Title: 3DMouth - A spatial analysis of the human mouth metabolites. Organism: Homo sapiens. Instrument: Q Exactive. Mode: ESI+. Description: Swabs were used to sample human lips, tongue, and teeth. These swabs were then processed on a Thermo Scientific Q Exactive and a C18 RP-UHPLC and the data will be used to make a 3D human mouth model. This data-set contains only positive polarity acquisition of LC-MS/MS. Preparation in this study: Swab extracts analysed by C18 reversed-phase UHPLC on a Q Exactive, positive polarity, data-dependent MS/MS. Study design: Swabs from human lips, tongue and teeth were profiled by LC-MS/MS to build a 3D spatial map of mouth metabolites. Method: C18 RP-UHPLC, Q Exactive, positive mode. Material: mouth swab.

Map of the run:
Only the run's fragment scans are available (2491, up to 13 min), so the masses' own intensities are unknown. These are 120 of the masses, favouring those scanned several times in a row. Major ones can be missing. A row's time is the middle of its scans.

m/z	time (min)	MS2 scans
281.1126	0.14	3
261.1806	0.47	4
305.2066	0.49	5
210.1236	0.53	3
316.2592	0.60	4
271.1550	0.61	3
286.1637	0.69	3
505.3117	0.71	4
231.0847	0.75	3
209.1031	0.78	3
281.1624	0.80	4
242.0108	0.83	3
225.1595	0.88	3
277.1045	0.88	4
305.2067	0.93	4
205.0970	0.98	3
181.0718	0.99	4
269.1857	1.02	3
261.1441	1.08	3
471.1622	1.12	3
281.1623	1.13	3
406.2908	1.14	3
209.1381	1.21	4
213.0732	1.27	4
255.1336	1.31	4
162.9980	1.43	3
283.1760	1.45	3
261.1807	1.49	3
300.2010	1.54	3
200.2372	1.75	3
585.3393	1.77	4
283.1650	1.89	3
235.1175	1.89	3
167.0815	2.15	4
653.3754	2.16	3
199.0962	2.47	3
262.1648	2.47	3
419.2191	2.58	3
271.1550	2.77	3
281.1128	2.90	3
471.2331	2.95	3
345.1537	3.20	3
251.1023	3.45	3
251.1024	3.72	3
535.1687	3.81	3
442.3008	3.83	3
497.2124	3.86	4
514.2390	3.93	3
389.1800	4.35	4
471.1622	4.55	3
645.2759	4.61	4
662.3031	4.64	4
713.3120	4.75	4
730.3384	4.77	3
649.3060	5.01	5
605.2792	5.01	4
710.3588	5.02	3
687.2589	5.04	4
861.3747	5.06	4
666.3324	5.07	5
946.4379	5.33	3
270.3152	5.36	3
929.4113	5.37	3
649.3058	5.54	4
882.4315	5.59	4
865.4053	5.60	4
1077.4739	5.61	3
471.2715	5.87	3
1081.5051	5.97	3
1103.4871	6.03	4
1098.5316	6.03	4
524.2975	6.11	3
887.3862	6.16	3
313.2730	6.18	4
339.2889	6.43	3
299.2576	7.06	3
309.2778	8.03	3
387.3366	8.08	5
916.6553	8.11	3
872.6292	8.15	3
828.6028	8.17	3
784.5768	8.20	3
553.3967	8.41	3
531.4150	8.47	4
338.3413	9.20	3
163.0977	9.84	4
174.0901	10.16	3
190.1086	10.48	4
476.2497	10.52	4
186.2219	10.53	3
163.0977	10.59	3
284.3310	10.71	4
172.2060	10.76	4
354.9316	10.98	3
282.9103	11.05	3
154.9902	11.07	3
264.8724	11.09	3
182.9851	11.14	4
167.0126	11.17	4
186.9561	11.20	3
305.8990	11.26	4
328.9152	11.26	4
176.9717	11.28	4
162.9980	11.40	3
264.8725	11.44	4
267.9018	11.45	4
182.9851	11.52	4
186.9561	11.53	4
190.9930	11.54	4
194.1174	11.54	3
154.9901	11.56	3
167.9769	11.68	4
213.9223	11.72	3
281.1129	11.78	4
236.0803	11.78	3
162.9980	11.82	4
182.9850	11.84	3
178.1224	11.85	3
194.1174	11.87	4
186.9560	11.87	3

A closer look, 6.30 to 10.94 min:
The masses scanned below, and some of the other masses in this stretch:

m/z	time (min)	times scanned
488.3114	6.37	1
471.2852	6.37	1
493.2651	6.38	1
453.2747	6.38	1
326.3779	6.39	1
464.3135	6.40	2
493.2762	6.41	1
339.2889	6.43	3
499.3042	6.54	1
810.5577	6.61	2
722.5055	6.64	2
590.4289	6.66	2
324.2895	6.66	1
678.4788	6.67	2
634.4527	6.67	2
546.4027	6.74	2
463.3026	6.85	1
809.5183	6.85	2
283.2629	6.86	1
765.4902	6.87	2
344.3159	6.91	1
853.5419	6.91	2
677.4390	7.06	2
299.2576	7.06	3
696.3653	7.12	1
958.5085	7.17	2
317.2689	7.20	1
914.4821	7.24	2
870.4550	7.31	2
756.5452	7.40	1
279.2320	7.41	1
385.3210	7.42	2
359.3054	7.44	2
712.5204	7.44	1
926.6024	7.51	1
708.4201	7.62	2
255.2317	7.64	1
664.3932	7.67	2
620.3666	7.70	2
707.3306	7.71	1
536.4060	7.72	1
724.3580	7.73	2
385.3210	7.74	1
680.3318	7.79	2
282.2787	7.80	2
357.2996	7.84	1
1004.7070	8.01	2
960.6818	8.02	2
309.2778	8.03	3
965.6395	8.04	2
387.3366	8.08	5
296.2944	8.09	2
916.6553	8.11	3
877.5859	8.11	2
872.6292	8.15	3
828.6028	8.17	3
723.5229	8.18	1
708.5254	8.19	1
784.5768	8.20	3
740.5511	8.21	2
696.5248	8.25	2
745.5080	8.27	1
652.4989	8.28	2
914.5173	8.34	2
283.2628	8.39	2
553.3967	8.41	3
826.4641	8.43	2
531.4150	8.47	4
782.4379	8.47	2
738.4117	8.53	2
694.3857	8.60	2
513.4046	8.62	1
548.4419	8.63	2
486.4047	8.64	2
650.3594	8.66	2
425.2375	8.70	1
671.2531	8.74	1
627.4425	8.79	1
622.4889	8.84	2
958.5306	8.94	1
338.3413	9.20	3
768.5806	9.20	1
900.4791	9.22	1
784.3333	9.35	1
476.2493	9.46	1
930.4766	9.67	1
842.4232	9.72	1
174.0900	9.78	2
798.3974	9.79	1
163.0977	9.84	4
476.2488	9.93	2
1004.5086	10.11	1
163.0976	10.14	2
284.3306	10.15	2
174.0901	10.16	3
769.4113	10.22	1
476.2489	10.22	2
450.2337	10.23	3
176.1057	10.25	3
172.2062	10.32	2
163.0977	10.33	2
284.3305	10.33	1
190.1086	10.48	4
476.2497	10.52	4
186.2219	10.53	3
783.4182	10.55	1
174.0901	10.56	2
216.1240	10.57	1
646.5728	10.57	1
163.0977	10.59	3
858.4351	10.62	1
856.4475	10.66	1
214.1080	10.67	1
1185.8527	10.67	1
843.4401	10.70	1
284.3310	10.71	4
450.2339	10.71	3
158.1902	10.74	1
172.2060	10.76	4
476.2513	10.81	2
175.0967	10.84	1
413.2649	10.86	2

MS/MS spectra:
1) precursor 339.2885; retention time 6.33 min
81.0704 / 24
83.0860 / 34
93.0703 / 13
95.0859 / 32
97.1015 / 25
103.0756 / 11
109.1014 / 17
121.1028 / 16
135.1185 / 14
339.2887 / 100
The ion is C21H39O3+. (p = 1.00) Class: Glycerolipids.

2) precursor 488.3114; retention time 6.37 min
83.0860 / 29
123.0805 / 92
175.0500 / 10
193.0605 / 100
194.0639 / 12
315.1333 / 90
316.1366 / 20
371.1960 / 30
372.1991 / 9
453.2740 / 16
Neutral losses: H2O + NH3 to 453.2740. Assigned product ions: 453.2740 C27H37N2O4+, 371.1960 C21H27N2O4+, 315.1333 C17H19N2O4+, 193.0605 C9H9N2O3+, 123.0805 C8H11O+, 83.0860 C6H11+. C27H42N3O5+; most likely C27H38N2O5 as [M+NH4]+. No structure assigned. (p = 0.89)

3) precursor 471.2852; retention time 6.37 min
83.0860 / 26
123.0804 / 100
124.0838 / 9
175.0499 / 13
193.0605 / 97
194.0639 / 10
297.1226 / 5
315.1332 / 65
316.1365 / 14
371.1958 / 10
Comes out with scan 2, and together they fit one molecule, C27H38N2O5, as [M+NH4]+ there and [M+H]+ here. The ion is then C27H39N2O5+.

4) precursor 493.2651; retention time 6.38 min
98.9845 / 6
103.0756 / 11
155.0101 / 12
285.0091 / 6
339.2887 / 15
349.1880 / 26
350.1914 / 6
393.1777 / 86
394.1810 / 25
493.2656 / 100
Comes out with scan 2, and the two masses fit one molecule, C27H38N2O5, as [M+NH4]+ there and [M+Na]+ here. So this ion is probably C27H38N2NaO5+.

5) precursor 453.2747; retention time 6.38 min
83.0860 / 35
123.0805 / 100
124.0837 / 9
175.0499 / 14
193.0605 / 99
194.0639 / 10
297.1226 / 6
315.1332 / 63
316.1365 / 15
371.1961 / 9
Comes out with scan 2, and together they fit one molecule, C27H38N2O5, as [M+NH4]+ there and [M+H-H2O]+ here. The ion is then C27H37N2O4+.

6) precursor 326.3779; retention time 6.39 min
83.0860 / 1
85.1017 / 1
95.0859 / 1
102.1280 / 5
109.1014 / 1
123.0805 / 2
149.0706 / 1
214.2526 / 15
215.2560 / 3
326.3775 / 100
Assigned product ions: 214.2526 C14H32N+, 102.1280 C6H16N+, 85.1017 C6H13+, 83.0860 C6H11+. The ion is C22H48N+. (p = 0.95) Class: Organonitrogen compounds.

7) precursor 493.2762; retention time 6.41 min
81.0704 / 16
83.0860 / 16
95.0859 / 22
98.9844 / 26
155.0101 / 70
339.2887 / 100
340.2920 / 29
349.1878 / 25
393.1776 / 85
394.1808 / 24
Fragments with one fitting formula: 95.0859 C7H11+, 83.0860 C6H11+, 81.0704 C6H9+.

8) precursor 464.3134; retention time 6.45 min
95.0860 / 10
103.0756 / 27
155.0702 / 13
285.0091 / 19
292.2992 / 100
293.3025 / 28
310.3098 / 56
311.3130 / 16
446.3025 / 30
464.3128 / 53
Fragment formulas: 446.3025 C23H45NO5P+, 310.3098 C20H40NO+, 292.2992 C20H38N+, 103.0756 C5H11O2+, 95.0860 C7H11+. [M+H]+ of LPE O-18:2, C23H46NO6P. (p = 0.92)

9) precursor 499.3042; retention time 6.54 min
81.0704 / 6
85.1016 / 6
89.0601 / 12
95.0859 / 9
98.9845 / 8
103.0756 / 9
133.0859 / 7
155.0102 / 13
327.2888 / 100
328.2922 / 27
Fragments: 327.2888 C20H39O3+, 155.0102 C3H8O5P+, 89.0601 C4H9O2+. A weak lead: LPG 17:0, C23H47O9P, [M+H]+. (p = 0.92)

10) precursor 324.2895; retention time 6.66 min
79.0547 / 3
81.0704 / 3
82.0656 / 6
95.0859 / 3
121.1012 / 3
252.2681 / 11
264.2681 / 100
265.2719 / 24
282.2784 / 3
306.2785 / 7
The ion is C20H38NO2+. (p = 1.00) Class: Sphingolipids.

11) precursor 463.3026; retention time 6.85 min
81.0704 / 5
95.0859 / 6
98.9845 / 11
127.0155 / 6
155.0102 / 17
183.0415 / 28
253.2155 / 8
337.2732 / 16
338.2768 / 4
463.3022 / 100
C25H44NaO6+; most likely C25H44O6 as [M+Na]+. No structure assigned. Another ion of the same compound would help confirm this. (p = 0.81)

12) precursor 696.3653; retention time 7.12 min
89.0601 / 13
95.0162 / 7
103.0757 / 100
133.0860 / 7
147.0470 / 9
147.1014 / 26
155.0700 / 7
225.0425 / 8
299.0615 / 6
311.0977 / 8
Fragments with one fitting formula: 103.0757 C5H11O2+, 89.0601 C4H9O2+.

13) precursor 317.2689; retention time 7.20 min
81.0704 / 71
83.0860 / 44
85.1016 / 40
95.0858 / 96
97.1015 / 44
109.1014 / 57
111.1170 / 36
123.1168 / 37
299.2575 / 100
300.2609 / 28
Assigned ions: 299.2575 C18H35O3+, 109.1014 C8H13+, 95.0858 C7H11+, 81.0704 C6H9+. [M+H]+ of MG 15:0, C18H36O4. (p = 0.97)

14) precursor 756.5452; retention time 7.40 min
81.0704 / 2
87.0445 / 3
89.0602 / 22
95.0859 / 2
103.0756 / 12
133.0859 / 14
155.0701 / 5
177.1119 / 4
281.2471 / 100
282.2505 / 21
Fragments: 281.2471 C18H33O2+, 177.1119 C8H17O4+, 133.0859 C6H13O3+, 103.0756 C5H11O2+, 89.0602 C4H9O2+. C38H78NO13+; most likely C38H74O13 as [M+NH4]+. No structure assigned. (p = 0.94).
Candidates for C38H74O13 [M+NH4]+, with the chance of each:
CCCCCCC=CCCCCCCCC(=O)OCCOCCOCCOCCOCCOCCOCCOCCOCCOCCOCCO (in silico) (10%)
CCCCCCC(O)CC=CCCCCCCCC(=O)OCCOCCOCCOCCOCCOCCOCCOCCOCCOCCO (in silico) (3%)
other (87%)

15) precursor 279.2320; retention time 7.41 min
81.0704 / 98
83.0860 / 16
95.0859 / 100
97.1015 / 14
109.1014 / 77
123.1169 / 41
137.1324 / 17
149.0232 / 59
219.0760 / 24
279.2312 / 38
Peaks explained: 109.1014 C8H13+, 95.0859 C7H11+, 81.0704 C6H9+. The ion is C18H31O2+. (p = 1.00)

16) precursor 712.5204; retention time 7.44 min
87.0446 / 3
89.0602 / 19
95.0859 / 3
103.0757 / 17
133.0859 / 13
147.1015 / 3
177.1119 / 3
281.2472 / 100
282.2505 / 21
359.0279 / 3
Assigned ions: 281.2472 C18H33O2+, 133.0859 C6H13O3+, 103.0757 C5H11O2+, 89.0602 C4H9O2+. C36H74NO12+; most likely C36H70O12 as [M+NH4]+. No structure assigned. (p = 0.94). Class: Fatty Acyls.
Candidates for C36H70O12 [M+NH4]+, with the chance of each:
CCCCCCC(O)CC=CCCCCCCCC(=O)OCCOCCOCCOCCOCCOCCOCCOCCOCCO (in silico) (7%)
CCCCCCC=CCCCCCCCC(=O)OCCOCCOCCOCCOCCOCCOCCOCCOCCOCCO (in silico) (3%)
other (90%)

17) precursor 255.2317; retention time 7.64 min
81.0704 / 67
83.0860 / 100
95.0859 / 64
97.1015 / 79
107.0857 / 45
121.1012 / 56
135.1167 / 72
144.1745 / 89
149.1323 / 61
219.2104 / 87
Fragment formulas: 219.2104 C16H27+, 83.0860 C6H11+. The ion is C16H31O2+. (p = 1.00)

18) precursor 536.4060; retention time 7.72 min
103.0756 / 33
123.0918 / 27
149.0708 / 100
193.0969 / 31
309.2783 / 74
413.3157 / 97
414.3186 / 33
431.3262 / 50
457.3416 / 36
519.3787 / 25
Fragments: 457.3416 C28H45N2O3+, 431.3262 C26H43N2O3+, 309.2783 C20H37O2+, 193.0969 C10H13N2O2+, 149.0708 C8H9N2O+, 103.0756 C5H11O2+. Formula only (level 4): C30H53N3O5, [M+H]+.

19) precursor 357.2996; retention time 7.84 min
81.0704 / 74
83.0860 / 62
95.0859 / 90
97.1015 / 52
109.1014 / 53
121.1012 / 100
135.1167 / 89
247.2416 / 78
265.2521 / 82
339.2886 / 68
Assigned ions: 265.2521 C18H33O+, 135.1167 C10H15+, 121.1012 C9H13+, 95.0859 C7H11+. C21H40O4, seen as [M+H]+: MG 18:1. The chain is known only by its carbons and double bonds.

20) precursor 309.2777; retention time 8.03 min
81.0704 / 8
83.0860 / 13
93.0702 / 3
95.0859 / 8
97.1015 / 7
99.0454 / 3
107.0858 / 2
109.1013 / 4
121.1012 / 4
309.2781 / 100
Fragment formulas: 121.1012 C9H13+, 109.1013 C8H13+, 97.1015 C7H13+, 95.0859 C7H11+, 83.0860 C6H11+, 81.0704 C6H9+. The ion is C20H37O2+. May be an in-source fragment. (p = 0.99)

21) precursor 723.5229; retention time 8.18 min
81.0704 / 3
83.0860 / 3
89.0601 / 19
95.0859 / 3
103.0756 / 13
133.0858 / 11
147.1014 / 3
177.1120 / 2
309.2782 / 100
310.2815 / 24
Assigned product ions: 309.2782 C20H37O2+, 133.0858 C6H13O3+, 103.0756 C5H11O2+, 89.0601 C4H9O2+. The ion is C38H75O12+. (p = 0.97)

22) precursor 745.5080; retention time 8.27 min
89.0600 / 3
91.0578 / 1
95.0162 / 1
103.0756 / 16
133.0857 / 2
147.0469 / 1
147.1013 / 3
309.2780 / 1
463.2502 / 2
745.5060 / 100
C38H74NaO12+; most likely C38H74O12 as [M+Na]+. No structure assigned. Another ion of the same compound would help confirm this. (p = 0.76)

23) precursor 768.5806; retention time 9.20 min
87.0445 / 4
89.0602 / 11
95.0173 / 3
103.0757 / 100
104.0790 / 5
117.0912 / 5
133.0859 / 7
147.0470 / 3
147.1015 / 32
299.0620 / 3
Fragments with one fitting formula: 103.0757 C5H11O2+, 89.0602 C4H9O2+.

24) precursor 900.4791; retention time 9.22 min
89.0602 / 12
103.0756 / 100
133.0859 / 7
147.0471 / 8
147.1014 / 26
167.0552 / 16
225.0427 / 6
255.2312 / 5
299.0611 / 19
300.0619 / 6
Fragments with one fitting formula: 103.0756 C5H11O2+, 89.0602 C4H9O2+.

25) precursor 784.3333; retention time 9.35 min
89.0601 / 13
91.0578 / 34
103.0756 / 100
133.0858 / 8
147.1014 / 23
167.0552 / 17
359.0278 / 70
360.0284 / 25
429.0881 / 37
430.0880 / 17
Fragments with one fitting formula: 103.0756 C5H11O2+, 89.0601 C4H9O2+.

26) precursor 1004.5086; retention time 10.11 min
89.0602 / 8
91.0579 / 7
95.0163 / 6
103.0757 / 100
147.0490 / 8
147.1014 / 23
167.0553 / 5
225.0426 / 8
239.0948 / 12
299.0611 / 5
Fragments with one fitting formula: 103.0757 C5H11O2+, 89.0602 C4H9O2+.

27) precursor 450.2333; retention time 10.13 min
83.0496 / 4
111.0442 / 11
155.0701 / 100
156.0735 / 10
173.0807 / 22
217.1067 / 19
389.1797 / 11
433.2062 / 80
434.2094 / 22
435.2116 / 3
Neutral losses: NH3 to 433.2062. Assigned ions: 433.2062 C20H33O10+, 217.1067 C10H17O5+, 173.0807 C8H13O4+. [M+NH4]+ of C20H32O10, probably 1,4,7,14,17,20-hexaoxacyclohexacosane-8,13,21,26-tetrone, O=C1CCCCC(=O)OCCOCCOC(=O)CCCCC(=O)OCCOCCO1. (p = 0.74). Class: Carboxylic acids and derivatives.
Candidates for C20H32O10 [M+NH4]+, with the chance of each:
1,4,7,14,17,20-hexaoxacyclohexacosane-8,13,21,26-tetrone, O=C1CCCCC(=O)OCCOCCOC(=O)CCCCC(=O)OCCOCCO1 (74%)
other (26%)

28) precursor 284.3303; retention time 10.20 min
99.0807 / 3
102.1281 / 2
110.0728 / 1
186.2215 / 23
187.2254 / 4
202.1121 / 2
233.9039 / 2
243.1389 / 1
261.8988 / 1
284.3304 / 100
Tentative composition C19H42N+. A better scan would help confirm this. (p = 0.81)

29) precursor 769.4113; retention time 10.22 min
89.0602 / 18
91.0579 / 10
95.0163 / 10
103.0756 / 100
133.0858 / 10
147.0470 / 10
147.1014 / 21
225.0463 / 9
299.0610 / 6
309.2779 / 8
Fragments with one fitting formula: 103.0756 C5H11O2+, 89.0602 C4H9O2+.

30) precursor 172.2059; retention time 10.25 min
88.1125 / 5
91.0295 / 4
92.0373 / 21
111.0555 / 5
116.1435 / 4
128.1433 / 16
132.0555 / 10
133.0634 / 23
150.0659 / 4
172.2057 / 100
Neutral losses: C4H8 to 116.1435. Tentative composition C11H26N+. The call may need more than this one scan.

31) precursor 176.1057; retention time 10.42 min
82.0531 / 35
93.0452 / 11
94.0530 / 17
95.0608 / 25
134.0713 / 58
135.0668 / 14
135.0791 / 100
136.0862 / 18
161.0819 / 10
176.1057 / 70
Fragments with one fitting formula: 134.0713 C7H8N3+.

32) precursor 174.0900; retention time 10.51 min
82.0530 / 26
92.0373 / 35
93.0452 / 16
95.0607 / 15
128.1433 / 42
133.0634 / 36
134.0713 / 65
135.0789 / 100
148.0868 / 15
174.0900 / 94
Fragments with one fitting formula: 134.0713 C7H8N3+.

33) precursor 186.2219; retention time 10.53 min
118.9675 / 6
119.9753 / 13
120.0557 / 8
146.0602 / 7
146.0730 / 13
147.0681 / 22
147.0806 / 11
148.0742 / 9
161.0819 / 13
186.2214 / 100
Tentative composition C12H28N+. May be an in-source fragment.

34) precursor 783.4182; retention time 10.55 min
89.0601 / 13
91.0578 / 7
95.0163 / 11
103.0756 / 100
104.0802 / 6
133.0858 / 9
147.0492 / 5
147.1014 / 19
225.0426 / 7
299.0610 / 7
Fragments with one fitting formula: 103.0756 C5H11O2+, 89.0601 C4H9O2+.

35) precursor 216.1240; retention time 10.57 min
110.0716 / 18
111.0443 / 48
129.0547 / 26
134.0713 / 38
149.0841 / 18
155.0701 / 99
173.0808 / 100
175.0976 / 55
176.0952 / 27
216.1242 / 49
Tentative composition C11H14N5+. Another ion of the same compound would help confirm this.

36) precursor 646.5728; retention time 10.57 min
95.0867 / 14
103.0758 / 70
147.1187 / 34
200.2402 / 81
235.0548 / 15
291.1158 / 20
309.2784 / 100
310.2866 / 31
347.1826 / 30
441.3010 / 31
Tentative composition C41H76NO4+.

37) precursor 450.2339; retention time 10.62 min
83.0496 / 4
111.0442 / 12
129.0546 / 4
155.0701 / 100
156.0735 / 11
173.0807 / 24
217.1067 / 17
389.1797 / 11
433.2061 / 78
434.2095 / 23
Assigned product ions: 433.2061 C20H33O10+, 389.1797 C18H29O9+, 217.1067 C10H17O5+, 173.0807 C8H13O4+, 129.0546 C6H9O3+, 111.0442 C6H7O2+. [M+NH4]+ of C20H32O10, probably 1,4,7,14,17,20-hexaoxacyclohexacosane-8,13,21,26-tetrone, O=C1CCCCC(=O)OCCOCCOC(=O)CCCCC(=O)OCCOCCO1. (p = 0.74). Class: Carboxylic acids and derivatives.
Candidates for C20H32O10 [M+NH4]+, with the chance of each:
1,4,7,14,17,20-hexaoxacyclohexacosane-8,13,21,26-tetrone, O=C1CCCCC(=O)OCCOCCOC(=O)CCCCC(=O)OCCOCCO1 (74%)
other (26%)

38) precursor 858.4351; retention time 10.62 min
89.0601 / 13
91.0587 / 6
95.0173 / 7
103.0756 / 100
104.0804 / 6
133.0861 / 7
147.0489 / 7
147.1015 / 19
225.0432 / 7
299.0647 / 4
Fragments with one fitting formula: 103.0756 C5H11O2+, 89.0601 C4H9O2+.

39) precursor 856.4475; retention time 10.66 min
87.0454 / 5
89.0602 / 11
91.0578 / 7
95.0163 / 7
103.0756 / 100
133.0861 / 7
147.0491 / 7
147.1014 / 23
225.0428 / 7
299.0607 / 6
Fragments with one fitting formula: 103.0756 C5H11O2+, 89.0602 C4H9O2+.

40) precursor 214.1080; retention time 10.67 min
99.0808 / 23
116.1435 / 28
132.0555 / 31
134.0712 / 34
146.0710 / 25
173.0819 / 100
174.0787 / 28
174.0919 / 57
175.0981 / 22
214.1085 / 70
Tentative composition C11H12N5+. The call may need more than this one scan. (p = 0.84)

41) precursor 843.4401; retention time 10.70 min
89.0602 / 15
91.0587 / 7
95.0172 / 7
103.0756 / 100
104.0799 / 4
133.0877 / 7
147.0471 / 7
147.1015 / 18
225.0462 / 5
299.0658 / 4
Fragments with one fitting formula: 103.0756 C5H11O2+, 89.0602 C4H9O2+.

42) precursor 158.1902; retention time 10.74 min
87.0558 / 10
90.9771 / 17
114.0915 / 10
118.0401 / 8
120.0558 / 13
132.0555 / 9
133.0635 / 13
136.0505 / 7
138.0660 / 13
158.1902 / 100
Likely inorganic or metal-containing ion. A better scan would help confirm this. (p = 0.69)

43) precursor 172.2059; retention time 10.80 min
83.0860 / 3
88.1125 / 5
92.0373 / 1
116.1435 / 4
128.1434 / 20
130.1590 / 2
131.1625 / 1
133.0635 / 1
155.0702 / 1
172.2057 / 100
Fragments: 130.1590 C8H20N+, 128.1434 C8H18N+, 116.1435 C7H18N+, 88.1125 C5H14N+, 83.0860 C6H11+. C11H26N+; most likely C11H25N as [M+H]+. No structure assigned. (p = 0.83)

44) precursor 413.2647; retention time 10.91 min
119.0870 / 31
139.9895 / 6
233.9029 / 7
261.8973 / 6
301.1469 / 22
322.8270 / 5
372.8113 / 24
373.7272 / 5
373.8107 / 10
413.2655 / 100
The ion is C24H38NaO4+. A better scan would help confirm this.

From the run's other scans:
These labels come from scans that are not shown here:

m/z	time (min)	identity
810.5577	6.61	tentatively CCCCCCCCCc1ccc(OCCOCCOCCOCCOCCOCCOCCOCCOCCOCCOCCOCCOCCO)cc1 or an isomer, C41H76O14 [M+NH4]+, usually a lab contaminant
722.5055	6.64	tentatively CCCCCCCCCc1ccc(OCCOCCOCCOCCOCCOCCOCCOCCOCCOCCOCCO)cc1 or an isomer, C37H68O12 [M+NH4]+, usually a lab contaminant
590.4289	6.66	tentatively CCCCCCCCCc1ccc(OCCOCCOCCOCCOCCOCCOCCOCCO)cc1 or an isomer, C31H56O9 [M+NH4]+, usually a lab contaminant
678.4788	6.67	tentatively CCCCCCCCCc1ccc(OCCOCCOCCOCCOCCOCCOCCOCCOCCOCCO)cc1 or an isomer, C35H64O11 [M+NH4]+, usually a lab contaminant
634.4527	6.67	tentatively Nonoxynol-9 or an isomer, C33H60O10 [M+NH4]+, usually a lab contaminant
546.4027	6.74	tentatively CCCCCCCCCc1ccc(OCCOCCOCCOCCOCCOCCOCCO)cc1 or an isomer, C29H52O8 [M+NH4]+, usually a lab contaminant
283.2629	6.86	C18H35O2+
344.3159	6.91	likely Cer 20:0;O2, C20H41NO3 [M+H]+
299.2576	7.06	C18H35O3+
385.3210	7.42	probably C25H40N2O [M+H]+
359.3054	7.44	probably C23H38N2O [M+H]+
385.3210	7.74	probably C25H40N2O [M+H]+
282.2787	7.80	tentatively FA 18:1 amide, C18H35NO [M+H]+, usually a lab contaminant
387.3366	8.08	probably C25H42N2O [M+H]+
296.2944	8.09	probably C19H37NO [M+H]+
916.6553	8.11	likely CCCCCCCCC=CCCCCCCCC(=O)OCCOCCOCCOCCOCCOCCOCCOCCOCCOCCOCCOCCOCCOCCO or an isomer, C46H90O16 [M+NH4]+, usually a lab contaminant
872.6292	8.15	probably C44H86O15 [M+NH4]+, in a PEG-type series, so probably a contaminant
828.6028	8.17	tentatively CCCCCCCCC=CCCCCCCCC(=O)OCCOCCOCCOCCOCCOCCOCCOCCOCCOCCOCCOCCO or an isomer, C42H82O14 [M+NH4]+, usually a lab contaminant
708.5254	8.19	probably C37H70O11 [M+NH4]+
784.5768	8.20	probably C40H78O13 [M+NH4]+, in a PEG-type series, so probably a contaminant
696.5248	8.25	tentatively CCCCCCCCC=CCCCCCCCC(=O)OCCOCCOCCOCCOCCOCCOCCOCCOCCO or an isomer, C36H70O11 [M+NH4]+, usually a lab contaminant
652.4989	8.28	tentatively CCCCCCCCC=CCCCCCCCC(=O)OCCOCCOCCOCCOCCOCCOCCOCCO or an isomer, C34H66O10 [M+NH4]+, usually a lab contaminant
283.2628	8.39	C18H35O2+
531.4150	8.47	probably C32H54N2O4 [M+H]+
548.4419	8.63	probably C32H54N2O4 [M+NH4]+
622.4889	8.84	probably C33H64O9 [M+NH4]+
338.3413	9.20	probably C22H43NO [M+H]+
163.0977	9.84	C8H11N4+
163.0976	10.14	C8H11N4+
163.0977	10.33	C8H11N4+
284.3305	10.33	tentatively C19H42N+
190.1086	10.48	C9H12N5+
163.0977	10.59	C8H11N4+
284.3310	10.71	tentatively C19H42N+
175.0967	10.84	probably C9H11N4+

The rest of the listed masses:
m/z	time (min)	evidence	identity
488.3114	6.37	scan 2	probably C27H38N2O5 [M+NH4]+
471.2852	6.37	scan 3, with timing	probably [M+H]+ of the molecule that gives 488.3114 (C27H38N2O5)
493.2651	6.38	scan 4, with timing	probably [M+Na]+ of the molecule that gives 488.3114 (C27H38N2O5)
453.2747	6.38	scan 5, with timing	probably [M+H-H2O]+ of the molecule that gives 488.3114 (C27H38N2O5)
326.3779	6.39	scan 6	C22H48N+
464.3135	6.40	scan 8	LPE O-18:2, C23H46NO6P [M+H]+
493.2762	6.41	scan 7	unassigned
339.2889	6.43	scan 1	C21H39O3+
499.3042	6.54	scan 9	tentatively LPG 17:0, C23H47O9P [M+H]+
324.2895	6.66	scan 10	C20H38NO2+
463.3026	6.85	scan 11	probably C25H44O6 [M+Na]+
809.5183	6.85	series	likely an ethoxylated polymer, one of a series 44.026 Da apart in neutral mass
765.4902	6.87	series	likely an ethoxylated polymer, one of a series 44.026 Da apart in neutral mass
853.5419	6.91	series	likely an ethoxylated polymer, one of a series 44.026 Da apart in neutral mass
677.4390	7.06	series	likely an ethoxylated polymer, one of a series 44.026 Da apart in neutral mass
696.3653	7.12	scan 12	unassigned
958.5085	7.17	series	likely an ethoxylated polymer, one of a series 44.026 Da apart in neutral mass
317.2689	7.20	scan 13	MG 15:0, C18H36O4 [M+H]+
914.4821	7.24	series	likely an ethoxylated polymer, one of a series 44.026 Da apart in neutral mass
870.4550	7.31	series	likely an ethoxylated polymer, one of a series 44.026 Da apart in neutral mass
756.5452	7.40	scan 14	probably C38H74O13 [M+NH4]+
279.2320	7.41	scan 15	C18H31O2+
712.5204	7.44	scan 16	probably C36H70O12 [M+NH4]+
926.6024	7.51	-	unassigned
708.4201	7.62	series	likely an ethoxylated polymer, one of a series 44.026 Da apart in neutral mass
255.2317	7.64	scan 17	C16H31O2+
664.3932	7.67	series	likely an ethoxylated polymer, one of a series 44.026 Da apart in neutral mass
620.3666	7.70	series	likely an ethoxylated polymer, one of a series 44.026 Da apart in neutral mass
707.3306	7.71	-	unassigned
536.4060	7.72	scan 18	probably C30H53N3O5 [M+H]+
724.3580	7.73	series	likely an ethoxylated polymer, one of a series 44.026 Da apart in neutral mass
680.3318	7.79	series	likely an ethoxylated polymer, one of a series 44.026 Da apart in neutral mass
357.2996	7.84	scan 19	putatively MG 18:1, C21H40O4 [M+H]+
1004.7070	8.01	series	likely an ethoxylated polymer, one of a series 44.026 Da apart in neutral mass
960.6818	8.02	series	likely an ethoxylated polymer, one of a series 44.026 Da apart in neutral mass
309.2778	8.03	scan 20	C20H37O2+
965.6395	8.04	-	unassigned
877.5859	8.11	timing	probably [M+Na]+ of the molecule that gives 872.6292 (C44H86O15), in a PEG-type series, so probably a contaminant
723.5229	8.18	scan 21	C38H75O12+
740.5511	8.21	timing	probably [M+NH4]+ of the molecule that gives 745.5080 (C38H74O12)
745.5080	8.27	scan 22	probably C38H74O12 [M+Na]+
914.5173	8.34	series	likely an ethoxylated polymer, one of a series 44.026 Da apart in neutral mass
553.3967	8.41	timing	probably [M+Na]+ of the molecule that gives 531.4150 (C32H54N2O4)
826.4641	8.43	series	likely an ethoxylated polymer, one of a series 44.026 Da apart in neutral mass
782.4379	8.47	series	likely an ethoxylated polymer, one of a series 44.026 Da apart in neutral mass
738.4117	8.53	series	likely an ethoxylated polymer, one of a series 44.026 Da apart in neutral mass
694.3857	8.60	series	likely an ethoxylated polymer, one of a series 44.026 Da apart in neutral mass
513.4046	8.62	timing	probably [M+H-H2O]+ of the molecule that gives 548.4419 (C32H54N2O4)
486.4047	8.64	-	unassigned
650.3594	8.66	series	likely an ethoxylated polymer, one of a series 44.026 Da apart in neutral mass
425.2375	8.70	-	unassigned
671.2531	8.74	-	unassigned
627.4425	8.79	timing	probably [M+Na]+ of the molecule that gives 622.4889 (C33H64O9)
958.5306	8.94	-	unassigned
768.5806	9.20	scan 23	unassigned
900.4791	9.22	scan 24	unassigned
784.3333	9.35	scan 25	unassigned
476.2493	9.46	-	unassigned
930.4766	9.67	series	likely an ethoxylated polymer, one of a series 44.026 Da apart in neutral mass
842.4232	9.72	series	likely an ethoxylated polymer, one of a series 44.026 Da apart in neutral mass
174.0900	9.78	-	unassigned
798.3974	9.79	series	likely an ethoxylated polymer, one of a series 44.026 Da apart in neutral mass
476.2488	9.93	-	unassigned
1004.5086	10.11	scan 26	unassigned
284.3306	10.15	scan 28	tentatively C19H42N+
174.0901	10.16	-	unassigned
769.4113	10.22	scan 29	unassigned
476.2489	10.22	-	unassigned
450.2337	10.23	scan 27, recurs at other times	likely 1,4,7,14,17,20-hexaoxacyclohexacosane-8,13,21,26-tetrone, C20H32O10 [M+NH4]+, usually a lab contaminant (perhaps background, or a peak's tail)
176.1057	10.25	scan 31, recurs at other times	unassigned (perhaps background, or a peak's tail)
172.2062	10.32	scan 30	tentatively C11H26N+
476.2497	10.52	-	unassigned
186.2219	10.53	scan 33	tentatively C12H28N+
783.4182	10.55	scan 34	unassigned
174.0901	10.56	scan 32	unassigned
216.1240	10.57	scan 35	tentatively C11H14N5+
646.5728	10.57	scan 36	tentatively C41H76NO4+
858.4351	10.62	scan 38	unassigned
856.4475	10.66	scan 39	unassigned
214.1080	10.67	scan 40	tentatively C11H12N5+
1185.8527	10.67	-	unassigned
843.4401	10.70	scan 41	unassigned
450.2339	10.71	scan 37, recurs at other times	likely 1,4,7,14,17,20-hexaoxacyclohexacosane-8,13,21,26-tetrone, C20H32O10 [M+NH4]+, usually a lab contaminant (perhaps background, or a peak's tail)
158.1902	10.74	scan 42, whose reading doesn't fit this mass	unassigned
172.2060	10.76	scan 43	probably C11H25N [M+H]+
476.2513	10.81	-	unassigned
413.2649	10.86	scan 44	probably C24H38NaO4+

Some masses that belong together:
- At 6.37 min, 4 masses probably come from one molecule, C27H38N2O5: 488.3114 [M+NH4]+, 471.2852 [M+H]+, 493.2651 [M+Na]+ and 453.2747 [M+H-H2O]+.
- At 8.15 min, 2 masses probably come from one molecule, C44H86O15, in a PEG-type series, so probably a contaminant: 872.6292 [M+NH4]+ and 877.5859 [M+Na]+.
- At 8.27 min, 2 masses probably come from one molecule, C38H74O12: 745.5080 [M+Na]+ and 740.5511 [M+NH4]+.
- At 8.47 min, 2 masses probably come from one molecule, C32H54N2O4: 531.4150 [M+H]+ and 553.3967 [M+Na]+.
- At 8.63 min, 2 masses probably come from one molecule, C32H54N2O4: 548.4419 [M+NH4]+ and 513.4046 [M+H-H2O]+.
- At 8.84 min, 2 masses probably come from one molecule, C33H64O9: 622.4889 [M+NH4]+ and 627.4425 [M+Na]+.